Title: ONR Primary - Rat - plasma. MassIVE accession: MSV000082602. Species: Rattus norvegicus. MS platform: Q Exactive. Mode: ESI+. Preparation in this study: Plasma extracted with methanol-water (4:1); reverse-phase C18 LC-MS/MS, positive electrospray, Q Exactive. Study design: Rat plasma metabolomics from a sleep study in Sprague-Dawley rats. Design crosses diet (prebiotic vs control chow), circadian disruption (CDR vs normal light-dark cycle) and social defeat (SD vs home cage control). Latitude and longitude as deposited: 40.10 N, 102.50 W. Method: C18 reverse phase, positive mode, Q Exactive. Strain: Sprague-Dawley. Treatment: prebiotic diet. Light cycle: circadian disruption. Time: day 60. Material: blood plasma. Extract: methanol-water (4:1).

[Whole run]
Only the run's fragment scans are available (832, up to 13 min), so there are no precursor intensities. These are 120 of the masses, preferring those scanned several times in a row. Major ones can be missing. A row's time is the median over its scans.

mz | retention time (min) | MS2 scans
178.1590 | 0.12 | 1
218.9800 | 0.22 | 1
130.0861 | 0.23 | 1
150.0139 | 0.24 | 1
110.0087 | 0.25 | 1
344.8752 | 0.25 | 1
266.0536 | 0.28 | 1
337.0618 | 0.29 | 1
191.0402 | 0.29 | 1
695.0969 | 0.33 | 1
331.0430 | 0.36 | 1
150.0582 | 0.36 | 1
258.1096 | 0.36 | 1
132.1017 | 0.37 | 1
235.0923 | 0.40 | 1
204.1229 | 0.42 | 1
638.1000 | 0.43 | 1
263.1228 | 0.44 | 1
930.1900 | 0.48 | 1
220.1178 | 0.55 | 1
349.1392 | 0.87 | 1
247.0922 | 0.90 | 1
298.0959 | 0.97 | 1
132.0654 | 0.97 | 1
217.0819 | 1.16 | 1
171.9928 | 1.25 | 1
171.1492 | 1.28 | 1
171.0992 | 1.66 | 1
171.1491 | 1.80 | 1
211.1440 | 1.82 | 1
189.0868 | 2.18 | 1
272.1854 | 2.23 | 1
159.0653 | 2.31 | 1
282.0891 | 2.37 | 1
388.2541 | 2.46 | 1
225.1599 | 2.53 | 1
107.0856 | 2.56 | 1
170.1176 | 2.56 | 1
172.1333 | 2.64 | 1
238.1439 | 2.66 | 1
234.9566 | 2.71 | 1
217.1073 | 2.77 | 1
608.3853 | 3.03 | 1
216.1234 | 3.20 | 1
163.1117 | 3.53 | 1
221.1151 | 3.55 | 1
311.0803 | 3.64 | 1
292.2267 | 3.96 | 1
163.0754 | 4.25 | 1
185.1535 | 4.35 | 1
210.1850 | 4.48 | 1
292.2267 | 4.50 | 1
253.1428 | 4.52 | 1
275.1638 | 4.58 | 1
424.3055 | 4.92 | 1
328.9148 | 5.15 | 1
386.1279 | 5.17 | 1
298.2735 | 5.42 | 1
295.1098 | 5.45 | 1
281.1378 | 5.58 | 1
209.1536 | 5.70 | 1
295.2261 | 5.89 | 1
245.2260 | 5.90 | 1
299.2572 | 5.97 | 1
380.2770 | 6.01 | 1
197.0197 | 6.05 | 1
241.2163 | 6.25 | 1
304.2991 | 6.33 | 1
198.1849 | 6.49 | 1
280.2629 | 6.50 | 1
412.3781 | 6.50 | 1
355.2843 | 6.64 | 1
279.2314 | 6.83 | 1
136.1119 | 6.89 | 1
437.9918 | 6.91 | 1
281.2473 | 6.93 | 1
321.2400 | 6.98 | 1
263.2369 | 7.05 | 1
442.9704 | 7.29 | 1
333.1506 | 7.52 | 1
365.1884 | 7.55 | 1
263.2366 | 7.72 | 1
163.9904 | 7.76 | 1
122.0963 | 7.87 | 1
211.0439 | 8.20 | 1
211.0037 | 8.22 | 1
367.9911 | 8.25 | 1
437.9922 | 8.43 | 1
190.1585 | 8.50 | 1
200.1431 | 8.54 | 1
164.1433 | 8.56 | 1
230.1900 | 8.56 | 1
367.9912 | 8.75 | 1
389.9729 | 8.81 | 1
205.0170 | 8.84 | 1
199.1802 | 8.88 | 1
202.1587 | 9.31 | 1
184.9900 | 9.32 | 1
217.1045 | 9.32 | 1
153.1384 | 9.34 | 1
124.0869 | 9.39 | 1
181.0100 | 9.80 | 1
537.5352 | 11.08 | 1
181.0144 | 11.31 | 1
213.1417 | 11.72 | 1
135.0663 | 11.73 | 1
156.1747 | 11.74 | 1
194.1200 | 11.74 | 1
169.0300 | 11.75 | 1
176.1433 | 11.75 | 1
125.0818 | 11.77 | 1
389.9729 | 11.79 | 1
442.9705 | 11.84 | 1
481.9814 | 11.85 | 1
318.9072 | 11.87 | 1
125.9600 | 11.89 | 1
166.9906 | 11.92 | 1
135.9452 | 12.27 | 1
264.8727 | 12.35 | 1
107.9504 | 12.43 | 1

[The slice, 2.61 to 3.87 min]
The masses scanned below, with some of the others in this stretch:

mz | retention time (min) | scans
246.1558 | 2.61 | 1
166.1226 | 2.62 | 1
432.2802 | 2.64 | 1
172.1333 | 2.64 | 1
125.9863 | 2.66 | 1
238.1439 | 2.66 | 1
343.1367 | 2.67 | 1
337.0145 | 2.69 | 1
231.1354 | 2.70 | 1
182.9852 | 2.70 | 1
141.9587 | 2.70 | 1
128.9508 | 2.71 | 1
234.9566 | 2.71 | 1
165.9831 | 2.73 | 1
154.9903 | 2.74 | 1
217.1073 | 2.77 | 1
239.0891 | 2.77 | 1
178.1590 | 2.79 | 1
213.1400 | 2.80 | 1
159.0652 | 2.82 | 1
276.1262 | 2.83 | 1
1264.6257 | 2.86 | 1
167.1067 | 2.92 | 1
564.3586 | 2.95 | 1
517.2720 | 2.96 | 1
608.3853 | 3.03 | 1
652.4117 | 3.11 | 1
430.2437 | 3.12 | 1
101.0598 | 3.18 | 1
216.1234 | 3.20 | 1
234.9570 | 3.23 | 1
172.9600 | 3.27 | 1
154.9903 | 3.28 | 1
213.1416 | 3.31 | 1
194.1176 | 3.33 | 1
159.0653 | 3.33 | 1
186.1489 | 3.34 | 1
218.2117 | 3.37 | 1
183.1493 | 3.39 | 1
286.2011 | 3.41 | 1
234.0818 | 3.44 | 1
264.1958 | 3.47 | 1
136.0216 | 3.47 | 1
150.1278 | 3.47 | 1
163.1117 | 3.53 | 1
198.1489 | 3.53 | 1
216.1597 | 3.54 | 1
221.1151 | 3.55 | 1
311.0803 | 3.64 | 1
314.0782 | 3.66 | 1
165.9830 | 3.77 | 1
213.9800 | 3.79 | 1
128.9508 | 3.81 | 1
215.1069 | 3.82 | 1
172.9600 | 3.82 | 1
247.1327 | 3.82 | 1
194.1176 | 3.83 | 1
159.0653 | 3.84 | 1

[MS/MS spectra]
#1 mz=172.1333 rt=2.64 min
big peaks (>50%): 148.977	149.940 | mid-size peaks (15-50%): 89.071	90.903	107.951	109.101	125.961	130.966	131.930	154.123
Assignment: Best ion formula, uncertain: C9H18NO2+. Some main peaks are unassigned, so the spectrum may be mixed.

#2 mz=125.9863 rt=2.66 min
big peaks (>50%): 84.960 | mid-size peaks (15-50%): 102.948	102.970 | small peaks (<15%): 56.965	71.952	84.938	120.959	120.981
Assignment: Likely inorganic or metal-containing ion. Estimated probability 0.80.

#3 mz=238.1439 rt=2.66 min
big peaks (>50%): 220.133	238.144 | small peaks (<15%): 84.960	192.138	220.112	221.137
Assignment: Ion C13H20NO3+, likely [M+H]+ of C13H19NO3; structure open. Estimated probability 0.81.
Fragment ions:
  192.138 C12H18NO+
  220.133 C13H18NO2+
  238.144 C13H20NO3+ precursor

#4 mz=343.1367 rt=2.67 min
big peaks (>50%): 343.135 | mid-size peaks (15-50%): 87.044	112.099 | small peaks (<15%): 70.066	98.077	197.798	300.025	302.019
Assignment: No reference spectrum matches. No formula scored well.

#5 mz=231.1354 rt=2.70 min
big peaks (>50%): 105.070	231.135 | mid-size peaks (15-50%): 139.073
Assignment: [M+H]+ of C11H14N6; best candidate, uncertain: 2-N-[(2-methylphenyl)methyl]-1,3,5-triazine-2,4,6-triamine, Cc1ccccc1CNc1nc(N)nc(N)n1. Estimated probability 0.51. Class: Benzene and substituted derivatives.
Possible structures for C11H14N6 [M+H]+ (probability):
  2-N-[(2-methylphenyl)methyl]-1,3,5-triazine-2,4,6-triamine, Cc1ccccc1CNc1nc(N)nc(N)n1 (51%)
  2-N-[(4-methylphenyl)methyl]-1,3,5-triazine-2,4,6-triamine, Cc1ccc(CNc2nc(N)nc(N)n2)cc1 (4%)
  something else (45%)

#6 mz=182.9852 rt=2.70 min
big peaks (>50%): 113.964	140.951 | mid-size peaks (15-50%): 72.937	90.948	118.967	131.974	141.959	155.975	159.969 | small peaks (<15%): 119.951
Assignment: Likely inorganic or metal-containing ion. Estimated probability 0.80.

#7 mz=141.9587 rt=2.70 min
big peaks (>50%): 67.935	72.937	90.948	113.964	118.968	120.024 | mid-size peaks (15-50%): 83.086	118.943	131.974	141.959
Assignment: Likely inorganic or metal-containing ion. Estimated probability 0.80.

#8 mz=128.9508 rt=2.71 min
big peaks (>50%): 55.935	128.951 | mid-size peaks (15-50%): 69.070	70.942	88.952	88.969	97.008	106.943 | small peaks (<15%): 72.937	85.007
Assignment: Likely iron adduct ion: FeC2H3NO2+. Estimated probability 0.97.

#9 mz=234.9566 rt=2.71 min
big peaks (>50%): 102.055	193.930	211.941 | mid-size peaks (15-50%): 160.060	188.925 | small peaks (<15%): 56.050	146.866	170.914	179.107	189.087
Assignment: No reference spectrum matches. No formula scored well.

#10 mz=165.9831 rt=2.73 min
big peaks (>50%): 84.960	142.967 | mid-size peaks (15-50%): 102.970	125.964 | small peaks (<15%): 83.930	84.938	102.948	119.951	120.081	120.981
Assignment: Likely inorganic or metal-containing ion. Estimated probability 0.80.

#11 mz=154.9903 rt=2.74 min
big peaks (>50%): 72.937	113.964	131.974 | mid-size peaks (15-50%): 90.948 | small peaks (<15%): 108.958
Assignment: Likely inorganic or metal-containing ion. Estimated probability 0.80.

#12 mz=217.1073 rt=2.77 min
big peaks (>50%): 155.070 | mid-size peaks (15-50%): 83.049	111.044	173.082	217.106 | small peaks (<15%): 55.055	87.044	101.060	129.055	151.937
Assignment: Ion C10H17O5+, likely [M+H]+ of C10H16O5; structure open. Estimated probability 0.88.
Fragment ions:
  55.055 C4H7+
  83.049 C5H7O+
  87.044 C4H7O2+
  101.060 C5H9O2+
  111.044 C6H7O2+
  129.055 C6H9O3+
  155.070 C8H11O3+
  173.082 C8H13O4+
  217.106 C10H17O5+ precursor

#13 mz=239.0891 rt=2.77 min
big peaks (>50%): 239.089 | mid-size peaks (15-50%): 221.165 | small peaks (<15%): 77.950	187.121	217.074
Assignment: Comes out with scan 12, and the two masses fit one molecule, C10H16O5, as [M+H]+ there and [M+Na]+ here. The ion is then C10H16NaO5+.

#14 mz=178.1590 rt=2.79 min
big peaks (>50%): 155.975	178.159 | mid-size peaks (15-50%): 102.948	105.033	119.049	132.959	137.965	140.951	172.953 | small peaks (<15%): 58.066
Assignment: Best ion formula, uncertain: C12H20N+. This spectrum alone may not be enough to confirm it. Some main peaks are unassigned, so the spectrum may be mixed.

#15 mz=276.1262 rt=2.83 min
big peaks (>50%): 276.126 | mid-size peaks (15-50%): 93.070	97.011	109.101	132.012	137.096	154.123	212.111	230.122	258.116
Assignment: [M+H]+ of C12H21NO4S; best candidate, uncertain: 2-(7-carboxyheptyl)-1,3-thiazolidine-4-carboxylic acid, O=C(O)CCCCCCCC1NC(C(=O)O)CS1. Estimated probability 0.68. Class: Carboxylic acids and derivatives.
Fragment ions:
  93.070 C7H9+
  97.011 C5H5S+
  109.101 C8H13+
  132.012 C4H6NO2S+
  137.096 C9H13O+
  154.123 C9H16NO+
  212.111 C11H18NOS+
  258.116 C12H20NO3S+
  276.126 C12H22NO4S+ precursor
Possible structures for C12H21NO4S [M+H]+ (probability):
  2-(7-carboxyheptyl)-1,3-thiazolidine-4-carboxylic acid, O=C(O)CCCCCCCC1NC(C(=O)O)CS1 (68%)
  something else (32%)

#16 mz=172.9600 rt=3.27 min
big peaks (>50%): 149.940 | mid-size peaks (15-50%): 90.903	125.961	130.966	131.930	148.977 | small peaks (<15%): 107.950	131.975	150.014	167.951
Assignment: Likely inorganic or metal-containing ion. Estimated probability 0.80.

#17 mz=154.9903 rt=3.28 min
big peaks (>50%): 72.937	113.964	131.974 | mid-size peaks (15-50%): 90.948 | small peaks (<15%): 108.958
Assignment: Likely inorganic or metal-containing ion. Estimated probability 0.80.

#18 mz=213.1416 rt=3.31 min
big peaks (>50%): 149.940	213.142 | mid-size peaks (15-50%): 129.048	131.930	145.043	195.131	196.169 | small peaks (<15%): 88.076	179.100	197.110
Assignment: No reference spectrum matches. No formula scored well. Mass differences fit H2O to 195.131.

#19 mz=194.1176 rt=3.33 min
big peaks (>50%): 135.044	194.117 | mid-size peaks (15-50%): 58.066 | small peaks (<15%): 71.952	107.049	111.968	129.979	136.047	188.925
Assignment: [M]+ of C11H16NO2; a weak lead is (4-carboxyphenyl)methyl-trimethylazanium, C[N+](C)(C)Cc1ccc(C(=O)O)cc1 or something close to it. Estimated probability 0.52.
Fragment ions:
  58.066 C3H8N+
  107.049 C7H7O+
  135.044 C8H7O2+
  194.117 C11H16NO2+ precursor
Possible structures for C11H16NO2 [M]+ (probability):
  (4-carboxyphenyl)methyl-trimethylazanium, C[N+](C)(C)Cc1ccc(C(=O)O)cc1 (41%)
  (3-carboxyphenyl)methyl-trimethylazanium, C[N+](C)(C)Cc1cccc(C(=O)O)c1 (6%)
  something else (53%)

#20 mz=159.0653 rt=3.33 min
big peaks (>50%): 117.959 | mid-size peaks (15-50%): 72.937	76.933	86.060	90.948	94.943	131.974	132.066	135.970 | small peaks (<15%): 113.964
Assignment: Likely inorganic or metal-containing ion. Estimated probability 0.80.

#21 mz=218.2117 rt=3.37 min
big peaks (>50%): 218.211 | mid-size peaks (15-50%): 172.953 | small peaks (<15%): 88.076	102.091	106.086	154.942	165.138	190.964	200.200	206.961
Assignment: Ion formula C12H28NO2+; adduct and structure open.

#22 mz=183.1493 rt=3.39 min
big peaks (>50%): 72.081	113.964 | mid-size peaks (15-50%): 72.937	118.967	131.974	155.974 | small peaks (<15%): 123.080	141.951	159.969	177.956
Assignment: Ion formula C10H19N2O+; adduct and structure open. Some main peaks are unassigned, so the spectrum may be mixed.

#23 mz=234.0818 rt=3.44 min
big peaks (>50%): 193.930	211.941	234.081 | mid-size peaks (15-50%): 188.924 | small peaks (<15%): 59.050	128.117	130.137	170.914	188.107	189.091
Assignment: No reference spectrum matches. No formula scored well.

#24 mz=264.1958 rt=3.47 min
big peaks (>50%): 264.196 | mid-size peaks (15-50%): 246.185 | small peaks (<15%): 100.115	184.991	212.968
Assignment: Ion C16H26NO2+, likely [M+H]+ of C16H25NO2; structure open. Estimated probability 0.73.
Fragment ions:
  246.185 C16H24NO+
  264.196 C16H26NO2+ precursor
Possible structures for C16H25NO2 [M+H]+ (probability):
  Fawcettimine, CC1CC2CC(=O)C3CCCN4CCCC23C4(O)C1 (33%)
  Lycodoline, CC1CC2CC(=O)C3CCCN4CCCC2(O)C34C1 (15%)
  Annofoline, CC1CC23C4CCCN2CCCC3C(CC4O)C1=O (5%)
  something else (47%)

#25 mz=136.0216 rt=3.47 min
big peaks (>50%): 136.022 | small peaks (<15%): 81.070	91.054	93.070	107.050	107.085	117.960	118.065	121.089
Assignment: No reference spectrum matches. No formula scored well.

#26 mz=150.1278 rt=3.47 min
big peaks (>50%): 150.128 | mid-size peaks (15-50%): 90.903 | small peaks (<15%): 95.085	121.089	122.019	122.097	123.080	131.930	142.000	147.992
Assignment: Ion formula C10H16N+; adduct and structure open.

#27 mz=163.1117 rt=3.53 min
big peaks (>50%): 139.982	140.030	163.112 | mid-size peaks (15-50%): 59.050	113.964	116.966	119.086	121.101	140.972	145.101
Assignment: Best ion formula, uncertain: C11H15O+.

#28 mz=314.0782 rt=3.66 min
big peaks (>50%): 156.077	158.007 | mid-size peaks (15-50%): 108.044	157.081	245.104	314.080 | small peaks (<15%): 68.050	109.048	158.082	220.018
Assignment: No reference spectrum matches. No formula scored well.

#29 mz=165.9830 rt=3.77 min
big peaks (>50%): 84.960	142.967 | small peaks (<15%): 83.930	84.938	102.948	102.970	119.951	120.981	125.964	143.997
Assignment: Likely inorganic or metal-containing ion. Estimated probability 0.80.

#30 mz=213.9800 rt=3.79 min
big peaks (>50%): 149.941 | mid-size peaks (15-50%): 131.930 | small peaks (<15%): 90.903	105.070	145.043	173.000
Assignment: Likely inorganic or metal-containing ion. Estimated probability 0.80.

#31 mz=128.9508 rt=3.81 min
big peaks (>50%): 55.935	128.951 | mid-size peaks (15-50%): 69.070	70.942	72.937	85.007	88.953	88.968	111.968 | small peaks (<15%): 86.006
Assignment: Likely iron adduct ion: FeC2H3NO2+. Estimated probability 0.97.

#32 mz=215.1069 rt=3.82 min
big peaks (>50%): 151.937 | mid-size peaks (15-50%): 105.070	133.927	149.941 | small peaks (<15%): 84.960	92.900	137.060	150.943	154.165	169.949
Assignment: Ion formula C14H15O2+; adduct and structure open. A better scan would help confirm this. Some main peaks are unassigned, so the spectrum may be mixed.

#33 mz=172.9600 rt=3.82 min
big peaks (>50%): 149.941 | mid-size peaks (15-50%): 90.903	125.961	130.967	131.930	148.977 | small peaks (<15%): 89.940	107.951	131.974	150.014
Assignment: Likely inorganic or metal-containing ion. Estimated probability 0.80.

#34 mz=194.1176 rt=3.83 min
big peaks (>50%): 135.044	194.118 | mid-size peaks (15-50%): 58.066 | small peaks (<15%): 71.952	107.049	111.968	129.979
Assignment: Ion C11H16NO2+, likely [M]+ of C11H16NO2; structure open. A better scan would help confirm this. Estimated probability 0.76.
Fragment ions:
  58.066 C3H8N+
  107.049 C7H7O+
  135.044 C8H7O2+
  194.118 C11H16NO2+ precursor
Possible structures for C11H16NO2 [M]+ (probability):
  (4-carboxyphenyl)methyl-trimethylazanium, C[N+](C)(C)Cc1ccc(C(=O)O)cc1 (43%)
  (3-carboxyphenyl)methyl-trimethylazanium, C[N+](C)(C)Cc1cccc(C(=O)O)c1 (3%)
  something else (54%)

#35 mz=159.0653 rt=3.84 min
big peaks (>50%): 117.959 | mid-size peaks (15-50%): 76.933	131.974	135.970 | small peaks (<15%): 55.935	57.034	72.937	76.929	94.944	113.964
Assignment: Likely inorganic or metal-containing ion. Estimated probability 0.80.

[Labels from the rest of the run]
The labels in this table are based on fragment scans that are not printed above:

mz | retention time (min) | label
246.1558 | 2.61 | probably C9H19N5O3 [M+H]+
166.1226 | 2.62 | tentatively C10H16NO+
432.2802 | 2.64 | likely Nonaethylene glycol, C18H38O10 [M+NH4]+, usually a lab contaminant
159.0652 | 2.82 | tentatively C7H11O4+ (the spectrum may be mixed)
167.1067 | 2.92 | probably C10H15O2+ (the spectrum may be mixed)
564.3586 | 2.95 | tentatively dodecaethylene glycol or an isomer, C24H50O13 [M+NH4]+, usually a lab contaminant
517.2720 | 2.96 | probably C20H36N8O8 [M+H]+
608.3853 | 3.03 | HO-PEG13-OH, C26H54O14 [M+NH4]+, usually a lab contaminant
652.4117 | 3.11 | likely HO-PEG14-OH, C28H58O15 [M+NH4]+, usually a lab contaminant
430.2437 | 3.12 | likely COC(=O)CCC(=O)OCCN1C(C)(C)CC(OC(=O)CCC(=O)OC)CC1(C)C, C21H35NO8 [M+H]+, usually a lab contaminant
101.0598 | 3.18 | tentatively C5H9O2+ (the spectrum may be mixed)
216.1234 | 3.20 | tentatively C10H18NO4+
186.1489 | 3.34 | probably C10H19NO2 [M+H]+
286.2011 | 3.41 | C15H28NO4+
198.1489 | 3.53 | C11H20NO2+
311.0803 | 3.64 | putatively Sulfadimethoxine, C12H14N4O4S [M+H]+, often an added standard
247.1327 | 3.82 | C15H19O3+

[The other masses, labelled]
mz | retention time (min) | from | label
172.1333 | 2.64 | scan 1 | tentatively C9H18NO2+ (the spectrum may be mixed)
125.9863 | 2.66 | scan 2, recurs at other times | probably an inorganic or metal-containing ion (perhaps background, or a peak's tail)
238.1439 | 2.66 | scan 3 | probably C13H19NO3 [M+H]+
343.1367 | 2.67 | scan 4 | not assigned
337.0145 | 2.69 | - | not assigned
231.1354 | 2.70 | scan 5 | tentatively 2-N-[(2-methylphenyl)methyl]-1,3,5-triazine-2,4,6-triamine, C11H14N6 [M+H]+
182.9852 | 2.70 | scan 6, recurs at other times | probably an inorganic or metal-containing ion (perhaps background, or a peak's tail)
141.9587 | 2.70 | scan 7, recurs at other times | probably an inorganic or metal-containing ion (perhaps background, or a peak's tail)
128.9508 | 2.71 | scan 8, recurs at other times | probably an iron adduct ion (perhaps background, or a peak's tail)
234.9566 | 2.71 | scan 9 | not assigned
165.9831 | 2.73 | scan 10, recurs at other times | probably an inorganic or metal-containing ion (perhaps background, or a peak's tail)
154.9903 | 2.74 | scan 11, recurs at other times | probably an inorganic or metal-containing ion (perhaps background, or a peak's tail)
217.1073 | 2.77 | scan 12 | probably C10H16O5 [M+H]+
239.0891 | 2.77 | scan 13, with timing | probably [M+Na]+ of the molecule that gives 217.1073 (C10H16O5)
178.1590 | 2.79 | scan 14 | tentatively C12H20N+ (the spectrum may be mixed)
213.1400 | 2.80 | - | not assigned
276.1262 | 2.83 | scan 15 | tentatively 2-(7-carboxyheptyl)-1,3-thiazolidine-4-carboxylic acid, C12H21NO4S [M+H]+
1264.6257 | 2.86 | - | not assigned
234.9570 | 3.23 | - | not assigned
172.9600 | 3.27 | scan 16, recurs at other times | probably an inorganic or metal-containing ion (perhaps background, or a peak's tail)
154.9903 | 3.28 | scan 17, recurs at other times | probably an inorganic or metal-containing ion (perhaps background, or a peak's tail)
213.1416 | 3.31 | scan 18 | not assigned
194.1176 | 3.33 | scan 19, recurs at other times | tentatively (4-carboxyphenyl)methyl-trimethylazanium or an isomer, C11H16NO2 [M]+, usually a lab contaminant (perhaps background, or a peak's tail)
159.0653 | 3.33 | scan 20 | probably an inorganic or metal-containing ion
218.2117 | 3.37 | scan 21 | probably C12H28NO2+
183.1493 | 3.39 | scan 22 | probably C10H19N2O+ (the spectrum may be mixed)
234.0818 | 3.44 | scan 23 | not assigned
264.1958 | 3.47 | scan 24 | probably C16H25NO2 [M+H]+
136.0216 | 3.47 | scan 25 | not assigned
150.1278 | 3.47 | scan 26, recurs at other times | probably C10H16N+ (perhaps background, or a peak's tail)
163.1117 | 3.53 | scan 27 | tentatively C11H15O+
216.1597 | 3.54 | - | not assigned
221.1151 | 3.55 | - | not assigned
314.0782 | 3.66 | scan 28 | not assigned
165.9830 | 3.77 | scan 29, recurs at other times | probably an inorganic or metal-containing ion (perhaps background, or a peak's tail)
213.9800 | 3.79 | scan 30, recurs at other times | probably an inorganic or metal-containing ion (perhaps background, or a peak's tail)
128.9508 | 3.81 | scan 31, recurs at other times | probably an iron adduct ion (perhaps background, or a peak's tail)
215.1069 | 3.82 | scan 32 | probably C14H15O2+ (the spectrum may be mixed)
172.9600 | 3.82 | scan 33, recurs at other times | probably an inorganic or metal-containing ion (perhaps background, or a peak's tail)
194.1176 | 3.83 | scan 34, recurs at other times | probably C11H16NO2 [M]+ (perhaps background, or a peak's tail)
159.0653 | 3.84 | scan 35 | probably an inorganic or metal-containing ion

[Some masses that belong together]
- At 2.77 min, 2 masses probably come from one molecule, C10H16O5: 217.1073 [M+H]+ and 239.0891 [M+Na]+.